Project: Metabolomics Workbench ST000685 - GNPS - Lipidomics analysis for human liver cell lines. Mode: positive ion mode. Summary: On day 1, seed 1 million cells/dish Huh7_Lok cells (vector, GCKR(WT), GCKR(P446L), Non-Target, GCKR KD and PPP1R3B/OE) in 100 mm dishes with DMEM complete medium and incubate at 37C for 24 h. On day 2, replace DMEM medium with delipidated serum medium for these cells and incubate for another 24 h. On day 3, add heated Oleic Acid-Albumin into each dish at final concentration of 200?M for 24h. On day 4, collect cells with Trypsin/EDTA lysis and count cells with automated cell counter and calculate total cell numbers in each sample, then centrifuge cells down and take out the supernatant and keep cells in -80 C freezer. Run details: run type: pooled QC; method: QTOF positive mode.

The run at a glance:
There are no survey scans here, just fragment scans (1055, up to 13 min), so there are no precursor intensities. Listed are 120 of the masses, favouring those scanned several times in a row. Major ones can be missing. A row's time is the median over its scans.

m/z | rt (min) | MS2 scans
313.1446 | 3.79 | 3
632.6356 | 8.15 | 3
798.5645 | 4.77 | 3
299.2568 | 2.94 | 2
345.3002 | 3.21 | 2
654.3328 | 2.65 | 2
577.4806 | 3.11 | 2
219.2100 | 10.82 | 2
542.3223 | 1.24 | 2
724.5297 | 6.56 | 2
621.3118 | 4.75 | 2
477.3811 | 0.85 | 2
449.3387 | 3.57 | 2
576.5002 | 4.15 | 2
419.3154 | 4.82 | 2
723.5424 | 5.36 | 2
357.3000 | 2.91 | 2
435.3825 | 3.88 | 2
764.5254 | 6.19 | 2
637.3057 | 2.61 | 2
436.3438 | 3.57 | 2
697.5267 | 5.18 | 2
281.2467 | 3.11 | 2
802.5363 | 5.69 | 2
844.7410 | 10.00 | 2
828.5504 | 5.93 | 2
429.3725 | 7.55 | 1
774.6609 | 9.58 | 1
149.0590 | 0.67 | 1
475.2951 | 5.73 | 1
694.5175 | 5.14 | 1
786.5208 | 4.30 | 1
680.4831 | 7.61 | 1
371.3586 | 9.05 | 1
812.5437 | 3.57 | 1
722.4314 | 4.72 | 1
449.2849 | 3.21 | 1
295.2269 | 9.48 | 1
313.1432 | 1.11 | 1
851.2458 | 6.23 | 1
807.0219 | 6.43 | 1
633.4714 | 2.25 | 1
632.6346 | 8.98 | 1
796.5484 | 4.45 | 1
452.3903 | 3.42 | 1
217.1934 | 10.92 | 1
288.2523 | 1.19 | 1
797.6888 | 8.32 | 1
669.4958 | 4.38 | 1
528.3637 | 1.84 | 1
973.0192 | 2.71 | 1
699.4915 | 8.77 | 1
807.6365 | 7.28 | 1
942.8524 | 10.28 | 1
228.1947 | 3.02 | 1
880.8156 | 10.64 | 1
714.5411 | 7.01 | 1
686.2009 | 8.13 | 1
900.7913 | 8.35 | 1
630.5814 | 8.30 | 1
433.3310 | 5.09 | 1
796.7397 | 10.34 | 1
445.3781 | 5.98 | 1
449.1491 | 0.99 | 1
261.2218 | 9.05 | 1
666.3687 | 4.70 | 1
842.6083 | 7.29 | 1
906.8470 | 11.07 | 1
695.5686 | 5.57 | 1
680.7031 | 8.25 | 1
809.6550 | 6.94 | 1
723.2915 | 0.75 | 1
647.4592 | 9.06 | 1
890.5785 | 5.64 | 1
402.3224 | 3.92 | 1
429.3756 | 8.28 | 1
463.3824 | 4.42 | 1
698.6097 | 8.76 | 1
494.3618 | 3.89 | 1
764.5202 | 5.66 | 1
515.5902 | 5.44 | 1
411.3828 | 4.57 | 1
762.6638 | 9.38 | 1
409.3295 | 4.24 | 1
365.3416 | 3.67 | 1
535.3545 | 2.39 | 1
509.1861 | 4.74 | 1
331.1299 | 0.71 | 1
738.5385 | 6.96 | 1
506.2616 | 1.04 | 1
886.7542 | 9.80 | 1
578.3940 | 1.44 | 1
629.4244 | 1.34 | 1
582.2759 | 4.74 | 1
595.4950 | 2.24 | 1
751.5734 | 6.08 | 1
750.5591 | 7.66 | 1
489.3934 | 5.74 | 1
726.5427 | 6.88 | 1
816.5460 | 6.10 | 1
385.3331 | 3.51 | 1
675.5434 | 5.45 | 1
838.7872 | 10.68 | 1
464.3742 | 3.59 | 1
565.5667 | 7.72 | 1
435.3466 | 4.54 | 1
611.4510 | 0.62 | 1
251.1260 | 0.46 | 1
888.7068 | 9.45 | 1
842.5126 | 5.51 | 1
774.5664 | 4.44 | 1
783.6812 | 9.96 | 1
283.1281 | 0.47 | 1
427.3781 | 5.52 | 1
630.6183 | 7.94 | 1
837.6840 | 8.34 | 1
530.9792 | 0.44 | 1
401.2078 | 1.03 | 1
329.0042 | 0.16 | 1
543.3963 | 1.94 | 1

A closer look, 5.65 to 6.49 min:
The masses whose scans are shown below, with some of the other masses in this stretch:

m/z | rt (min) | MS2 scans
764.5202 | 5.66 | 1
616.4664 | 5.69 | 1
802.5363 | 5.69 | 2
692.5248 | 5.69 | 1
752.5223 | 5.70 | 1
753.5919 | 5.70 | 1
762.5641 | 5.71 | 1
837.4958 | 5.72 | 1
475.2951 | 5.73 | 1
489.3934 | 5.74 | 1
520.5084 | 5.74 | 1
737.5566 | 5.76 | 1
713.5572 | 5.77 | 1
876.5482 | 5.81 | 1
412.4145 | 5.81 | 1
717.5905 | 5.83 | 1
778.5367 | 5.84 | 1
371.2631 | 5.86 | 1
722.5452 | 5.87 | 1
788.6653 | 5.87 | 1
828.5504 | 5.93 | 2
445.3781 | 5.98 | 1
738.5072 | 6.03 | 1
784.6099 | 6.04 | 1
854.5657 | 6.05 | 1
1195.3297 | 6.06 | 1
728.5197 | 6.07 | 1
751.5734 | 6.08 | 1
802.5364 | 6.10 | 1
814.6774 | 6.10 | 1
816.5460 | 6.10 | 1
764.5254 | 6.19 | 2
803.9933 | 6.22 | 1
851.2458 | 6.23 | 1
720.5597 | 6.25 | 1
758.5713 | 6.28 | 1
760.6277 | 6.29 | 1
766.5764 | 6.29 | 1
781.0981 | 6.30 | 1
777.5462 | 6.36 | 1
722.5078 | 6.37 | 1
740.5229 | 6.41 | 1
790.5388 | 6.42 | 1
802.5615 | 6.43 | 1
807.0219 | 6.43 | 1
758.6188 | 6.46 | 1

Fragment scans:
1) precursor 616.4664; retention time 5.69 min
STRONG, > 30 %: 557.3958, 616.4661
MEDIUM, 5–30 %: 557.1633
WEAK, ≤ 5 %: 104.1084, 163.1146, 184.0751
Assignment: Tentatively the lipid LPC O-24:0 (C32H68NO6P, [M+Na]+). This scan alone may not settle the call. (p = 0.68).
Peak assignments:
  557.3958 C29H59NaO6P+ (C3H9N lost)
  616.4661 precursor

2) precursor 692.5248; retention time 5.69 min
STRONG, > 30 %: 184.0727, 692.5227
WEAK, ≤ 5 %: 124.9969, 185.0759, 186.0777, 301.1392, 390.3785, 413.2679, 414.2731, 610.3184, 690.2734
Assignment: Level 3: PC 29:0 | C37H74NO8P | [M+H]+.
Peak assignments:
  184.0727 C5H15NO4P+
  301.1392 C11H26O7P+
  413.2679 C19H42O7P+
  692.5227 precursor

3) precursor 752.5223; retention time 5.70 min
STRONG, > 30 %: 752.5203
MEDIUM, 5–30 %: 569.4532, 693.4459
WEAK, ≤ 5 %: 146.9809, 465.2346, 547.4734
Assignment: C40H76NNaO8P+; most likely C40H76NO8P as [M+Na]+. No structure assigned. (p = 0.98). Class: Glycerophospholipids.
Peak assignments:
  146.9809 C2H5NaO4P+
  547.4734 C35H63O4+
  693.4459 C37H67NaO8P+ (C3H9N lost)
  752.5203 precursor

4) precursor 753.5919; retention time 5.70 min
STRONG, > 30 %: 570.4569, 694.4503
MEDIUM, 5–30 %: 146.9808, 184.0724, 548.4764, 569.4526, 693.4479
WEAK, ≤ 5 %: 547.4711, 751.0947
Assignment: Best ion formula, uncertain: C43H82N2O6P+.

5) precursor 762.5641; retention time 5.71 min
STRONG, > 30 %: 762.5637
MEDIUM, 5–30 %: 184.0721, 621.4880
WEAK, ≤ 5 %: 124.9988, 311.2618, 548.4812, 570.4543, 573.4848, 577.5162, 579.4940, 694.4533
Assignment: Tentatively the lipid PS O-35:1 (C41H80NO9P, [M+H]+). (p = 0.64).
Peak assignments:
  184.0721 C5H15NO4P+
  577.5162 C37H69O4+
  579.4940 C36H67O5+
  762.5637 precursor

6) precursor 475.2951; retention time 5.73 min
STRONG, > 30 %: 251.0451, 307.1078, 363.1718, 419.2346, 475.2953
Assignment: C28H44O4P+; most likely C28H43O4P as [M+H]+. No structure assigned. (p = 0.99). Class: Organic phosphoric acids and derivatives.
Peak assignments:
  251.0451 C12H12O4P+
  307.1078 C16H20O4P+
  363.1718 C20H28O4P+
  419.2346 C24H36O4P+ (C4H8 lost)
  475.2953 precursor
Possible structures for C28H43O4P [M+H]+ (probability):
  bis(2,4-ditert-butylphenyl) hydrogen phosphate, CC(C)(C)c1ccc(OP(=O)(O)Oc2ccc(C(C)(C)C)cc2C(C)(C)C)c(C(C)(C)C)c1 (0.36)
  other (0.64)

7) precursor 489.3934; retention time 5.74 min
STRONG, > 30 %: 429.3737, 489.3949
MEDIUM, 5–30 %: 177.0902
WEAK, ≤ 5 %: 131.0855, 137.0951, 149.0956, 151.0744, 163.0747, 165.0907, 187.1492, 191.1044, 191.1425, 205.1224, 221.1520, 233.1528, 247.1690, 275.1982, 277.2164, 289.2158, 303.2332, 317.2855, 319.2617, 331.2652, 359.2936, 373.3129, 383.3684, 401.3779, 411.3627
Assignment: Composition C31H53O4+; not identified further. (p = 0.93). Class: Prenol lipids.
Peak assignments:
  131.0855 C10H11+
  137.0951 C9H13O+
  149.0956 C10H13O+
  165.0907 C10H13O2+
  177.0902 C11H13O2+
  191.1425 C13H19O+
  233.1528 C15H21O2+
  401.3779 C28H49O+ (C3H4O3 lost)
  429.3737 C29H49O2+ (C2H4O2 lost)
  489.3949 precursor

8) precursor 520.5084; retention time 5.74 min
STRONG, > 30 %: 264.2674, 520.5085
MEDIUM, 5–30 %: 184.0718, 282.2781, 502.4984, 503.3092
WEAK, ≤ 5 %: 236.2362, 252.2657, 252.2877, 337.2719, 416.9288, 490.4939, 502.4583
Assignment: Cer 18:1;O2/16:0, C34H67NO3, [M+H-H2O]+; ceramide by its class-specific fragments.
Peak assignments:
  236.2362 C16H30N+
  264.2674 C18H34N+
  282.2781 C18H36NO+
  490.4939 C33H64NO+ (CH2O lost)
  502.4984 C34H64NO+ (H2O lost)
  520.5085 precursor

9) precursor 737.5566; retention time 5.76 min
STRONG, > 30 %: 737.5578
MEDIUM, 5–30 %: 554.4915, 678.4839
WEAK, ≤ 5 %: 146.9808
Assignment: C40H79N2NaO6P+; most likely C40H79N2O6P as [M+Na]+. No structure assigned. (p = 0.96).
Peak assignments:
  678.4839 C37H70NNaO6P+ (C3H9N lost)
  737.5578 precursor

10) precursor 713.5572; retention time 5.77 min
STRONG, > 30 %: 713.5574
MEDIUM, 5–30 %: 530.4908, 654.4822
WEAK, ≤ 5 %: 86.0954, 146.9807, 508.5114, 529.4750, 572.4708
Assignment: C38H79N2NaO6P+; most likely C38H79N2O6P as [M+Na]+. No structure assigned. (p = 0.95).
Peak assignments:
  654.4822 C35H70NNaO6P+ (C3H9N lost)
  713.5574 precursor

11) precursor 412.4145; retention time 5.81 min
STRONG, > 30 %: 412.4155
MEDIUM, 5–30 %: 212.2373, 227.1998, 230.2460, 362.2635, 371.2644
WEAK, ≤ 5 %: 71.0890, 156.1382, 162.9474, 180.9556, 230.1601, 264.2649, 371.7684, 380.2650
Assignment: C26H54NO2+; most likely C26H53NO2 as [M+H]+. No structure assigned. This scan alone may not settle the call. (p = 0.90).
Peak assignments:
  156.1382 C9H18NO+
  212.2373 C14H30N+
  227.1998 C14H27O2+
  230.2460 C14H32NO+
  412.4155 precursor
Possible structures for C26H53NO2 [M+H]+ (probability):
  CCCCCCCCCCCCNCCOC(=O)CCCCCCCCCCC (in silico) (0.12)
  other (0.88)

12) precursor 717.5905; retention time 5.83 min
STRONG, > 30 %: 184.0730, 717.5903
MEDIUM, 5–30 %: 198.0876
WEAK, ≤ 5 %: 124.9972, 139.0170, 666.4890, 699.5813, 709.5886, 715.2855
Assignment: sphingomyelin; SM 35:1;O2; C40H81N2O6P; [M+H]+.
Peak assignments:
  184.0730 C5H15NO4P+
  198.0876 C6H17NO4P+
  699.5813 C40H80N2O5P+ (H2O lost)
  717.5903 precursor

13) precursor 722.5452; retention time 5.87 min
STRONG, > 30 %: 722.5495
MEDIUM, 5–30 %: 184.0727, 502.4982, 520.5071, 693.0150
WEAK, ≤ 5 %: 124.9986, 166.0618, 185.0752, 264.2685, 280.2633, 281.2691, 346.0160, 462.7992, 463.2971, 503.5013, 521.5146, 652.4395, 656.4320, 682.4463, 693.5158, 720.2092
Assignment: Composition C40H78NNaO6P+; not identified further. Another ion of the same compound would help confirm this. (p = 0.98).
Peak assignments:
  264.2685 C18H34N+
  280.2633 C18H34NO+
  693.5158 C39H75NaO6P+ (CH3N lost)
  722.5495 precursor

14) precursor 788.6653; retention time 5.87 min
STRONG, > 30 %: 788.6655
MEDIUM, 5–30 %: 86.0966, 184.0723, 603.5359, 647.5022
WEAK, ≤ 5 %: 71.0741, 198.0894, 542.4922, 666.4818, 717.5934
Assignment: Tentatively the lipid SM 39:2;O2 (C44H87N2O6P, [M+NH4]+). (p = 0.64).
Peak assignments:
  86.0966 C5H12N+
  198.0894 C6H17NO4P+
  717.5934 C40H82N2O6P+ (C4H9N lost)
  788.6655 precursor

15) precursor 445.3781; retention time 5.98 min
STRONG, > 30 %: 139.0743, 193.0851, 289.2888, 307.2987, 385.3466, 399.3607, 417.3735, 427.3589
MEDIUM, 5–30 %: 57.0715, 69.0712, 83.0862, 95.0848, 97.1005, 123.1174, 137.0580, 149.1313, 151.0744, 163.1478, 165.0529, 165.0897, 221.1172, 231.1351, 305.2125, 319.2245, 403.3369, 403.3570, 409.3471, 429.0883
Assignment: By mass alone: 163.1478 C12H19+, 123.1174 C9H15+, 97.1005 C7H13+, 83.0862 C6H11+. Tentative formulas, best first: C28H49N2O2+, score 0.29. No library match.

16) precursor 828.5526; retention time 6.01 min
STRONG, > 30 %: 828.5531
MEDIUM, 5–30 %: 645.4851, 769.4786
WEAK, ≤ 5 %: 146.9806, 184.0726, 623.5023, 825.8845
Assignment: C46H80NNaO8P+; most likely C46H80NO8P as [M+Na]+. No structure assigned. (p = 0.92). Class: Glycerophospholipids.
Peak assignments:
  146.9806 C2H5NaO4P+
  769.4786 C43H71NaO8P+ (C3H9N lost)
  828.5531 precursor

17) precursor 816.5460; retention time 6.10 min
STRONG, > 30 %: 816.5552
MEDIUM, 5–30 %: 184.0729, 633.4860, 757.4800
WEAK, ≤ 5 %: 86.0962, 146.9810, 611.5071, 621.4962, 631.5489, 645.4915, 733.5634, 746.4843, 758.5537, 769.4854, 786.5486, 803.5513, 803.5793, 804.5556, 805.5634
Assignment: C45H80NNaO8P+; most likely C45H80NO8P as [M+Na]+. No structure assigned. (p = 0.86).
Peak assignments:
  86.0962 C5H12N+
  146.9810 C2H5NaO4P+
  757.4800 C42H71NaO8P+ (C3H9N lost)
  816.5552 precursor

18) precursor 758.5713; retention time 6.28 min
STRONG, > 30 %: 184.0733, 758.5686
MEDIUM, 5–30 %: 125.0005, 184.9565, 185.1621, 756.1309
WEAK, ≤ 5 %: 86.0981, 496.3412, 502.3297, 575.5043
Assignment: Lipid: PC 34:2 (C42H80NO8P, [M+H]+).
Peak assignments:
  125.0005 C2H6O4P+
  184.0733 C5H15NO4P+
  496.3412 C24H51NO7P+

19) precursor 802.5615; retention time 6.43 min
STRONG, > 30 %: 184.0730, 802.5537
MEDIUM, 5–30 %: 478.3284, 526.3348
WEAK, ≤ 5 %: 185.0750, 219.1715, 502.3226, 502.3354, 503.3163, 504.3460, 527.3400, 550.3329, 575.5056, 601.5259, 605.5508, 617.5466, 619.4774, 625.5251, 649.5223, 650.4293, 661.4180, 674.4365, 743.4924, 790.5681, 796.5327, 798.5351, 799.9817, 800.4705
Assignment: Best ion formula, uncertain: C43H81NO10P+.
Peak assignments:
  184.0730 C5H15NO4P+
  478.3284 C24H49NO6P+
  503.3163 C26H48O7P+
  504.3460 C26H51NO6P+
  605.5508 C39H73O4+
  617.5466 C40H73O4+
  674.4365 C35H65NO9P+
  802.5537 precursor

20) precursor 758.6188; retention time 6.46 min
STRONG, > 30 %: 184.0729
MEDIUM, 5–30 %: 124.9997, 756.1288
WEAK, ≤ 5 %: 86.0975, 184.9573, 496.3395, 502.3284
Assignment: Best ion formula, uncertain: C42H85N3O6P+. Another ion of the same compound would help confirm this. (p = 0.72).
Peak assignments:
  124.9997 C2H6O4P+
  184.0729 C5H15NO4P+

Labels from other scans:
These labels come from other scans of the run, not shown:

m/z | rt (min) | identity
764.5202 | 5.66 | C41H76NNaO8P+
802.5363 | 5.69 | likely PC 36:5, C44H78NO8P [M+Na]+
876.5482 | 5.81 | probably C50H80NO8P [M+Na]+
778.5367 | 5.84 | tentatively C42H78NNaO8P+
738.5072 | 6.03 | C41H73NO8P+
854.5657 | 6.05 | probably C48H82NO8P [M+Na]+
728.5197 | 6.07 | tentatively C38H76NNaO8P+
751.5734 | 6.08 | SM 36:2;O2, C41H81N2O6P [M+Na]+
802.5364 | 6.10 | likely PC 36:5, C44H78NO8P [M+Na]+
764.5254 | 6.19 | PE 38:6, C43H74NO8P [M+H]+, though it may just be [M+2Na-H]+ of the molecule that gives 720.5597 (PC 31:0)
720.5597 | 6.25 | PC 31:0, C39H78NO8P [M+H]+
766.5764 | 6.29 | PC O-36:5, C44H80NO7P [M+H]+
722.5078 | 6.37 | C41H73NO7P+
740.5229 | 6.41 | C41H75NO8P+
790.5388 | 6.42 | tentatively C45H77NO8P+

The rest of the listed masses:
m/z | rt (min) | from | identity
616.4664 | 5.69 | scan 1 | tentatively LPC O-24:0, C32H68NO6P [M+Na]+
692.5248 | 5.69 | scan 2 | PC 29:0, C37H74NO8P [M+H]+
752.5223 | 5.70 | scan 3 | probably C40H76NO8P [M+Na]+
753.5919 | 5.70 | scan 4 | tentatively C43H82N2O6P+
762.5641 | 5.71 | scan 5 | tentatively PS O-35:1, C41H80NO9P [M+H]+
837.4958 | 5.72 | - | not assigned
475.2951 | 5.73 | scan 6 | probably C28H43O4P [M+H]+
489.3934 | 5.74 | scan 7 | C31H53O4+
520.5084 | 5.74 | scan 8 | Cer 18:1;O2/16:0, C34H67NO3 [M+H-H2O]+
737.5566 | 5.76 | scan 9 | probably C40H79N2O6P [M+Na]+
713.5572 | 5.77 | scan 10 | probably C38H79N2O6P [M+Na]+
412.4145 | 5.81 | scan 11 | probably C26H53NO2 [M+H]+
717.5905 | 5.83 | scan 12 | SM 35:1;O2, C40H81N2O6P [M+H]+
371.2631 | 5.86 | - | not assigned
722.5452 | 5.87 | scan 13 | probably C40H78NNaO6P+
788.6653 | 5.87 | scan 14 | tentatively SM 39:2;O2, C44H87N2O6P [M+NH4]+
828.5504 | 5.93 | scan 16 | probably C46H80NO8P [M+Na]+
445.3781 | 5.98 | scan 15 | not assigned
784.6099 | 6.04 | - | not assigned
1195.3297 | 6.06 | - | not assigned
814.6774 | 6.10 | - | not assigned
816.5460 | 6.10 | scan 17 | probably C45H80NO8P [M+Na]+
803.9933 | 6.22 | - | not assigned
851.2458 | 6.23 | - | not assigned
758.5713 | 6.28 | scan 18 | PC 34:2, C42H80NO8P [M+H]+
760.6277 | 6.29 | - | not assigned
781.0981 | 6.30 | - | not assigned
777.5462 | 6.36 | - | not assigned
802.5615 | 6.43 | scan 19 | tentatively C43H81NO10P+
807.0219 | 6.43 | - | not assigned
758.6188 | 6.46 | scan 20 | tentatively C42H85N3O6P+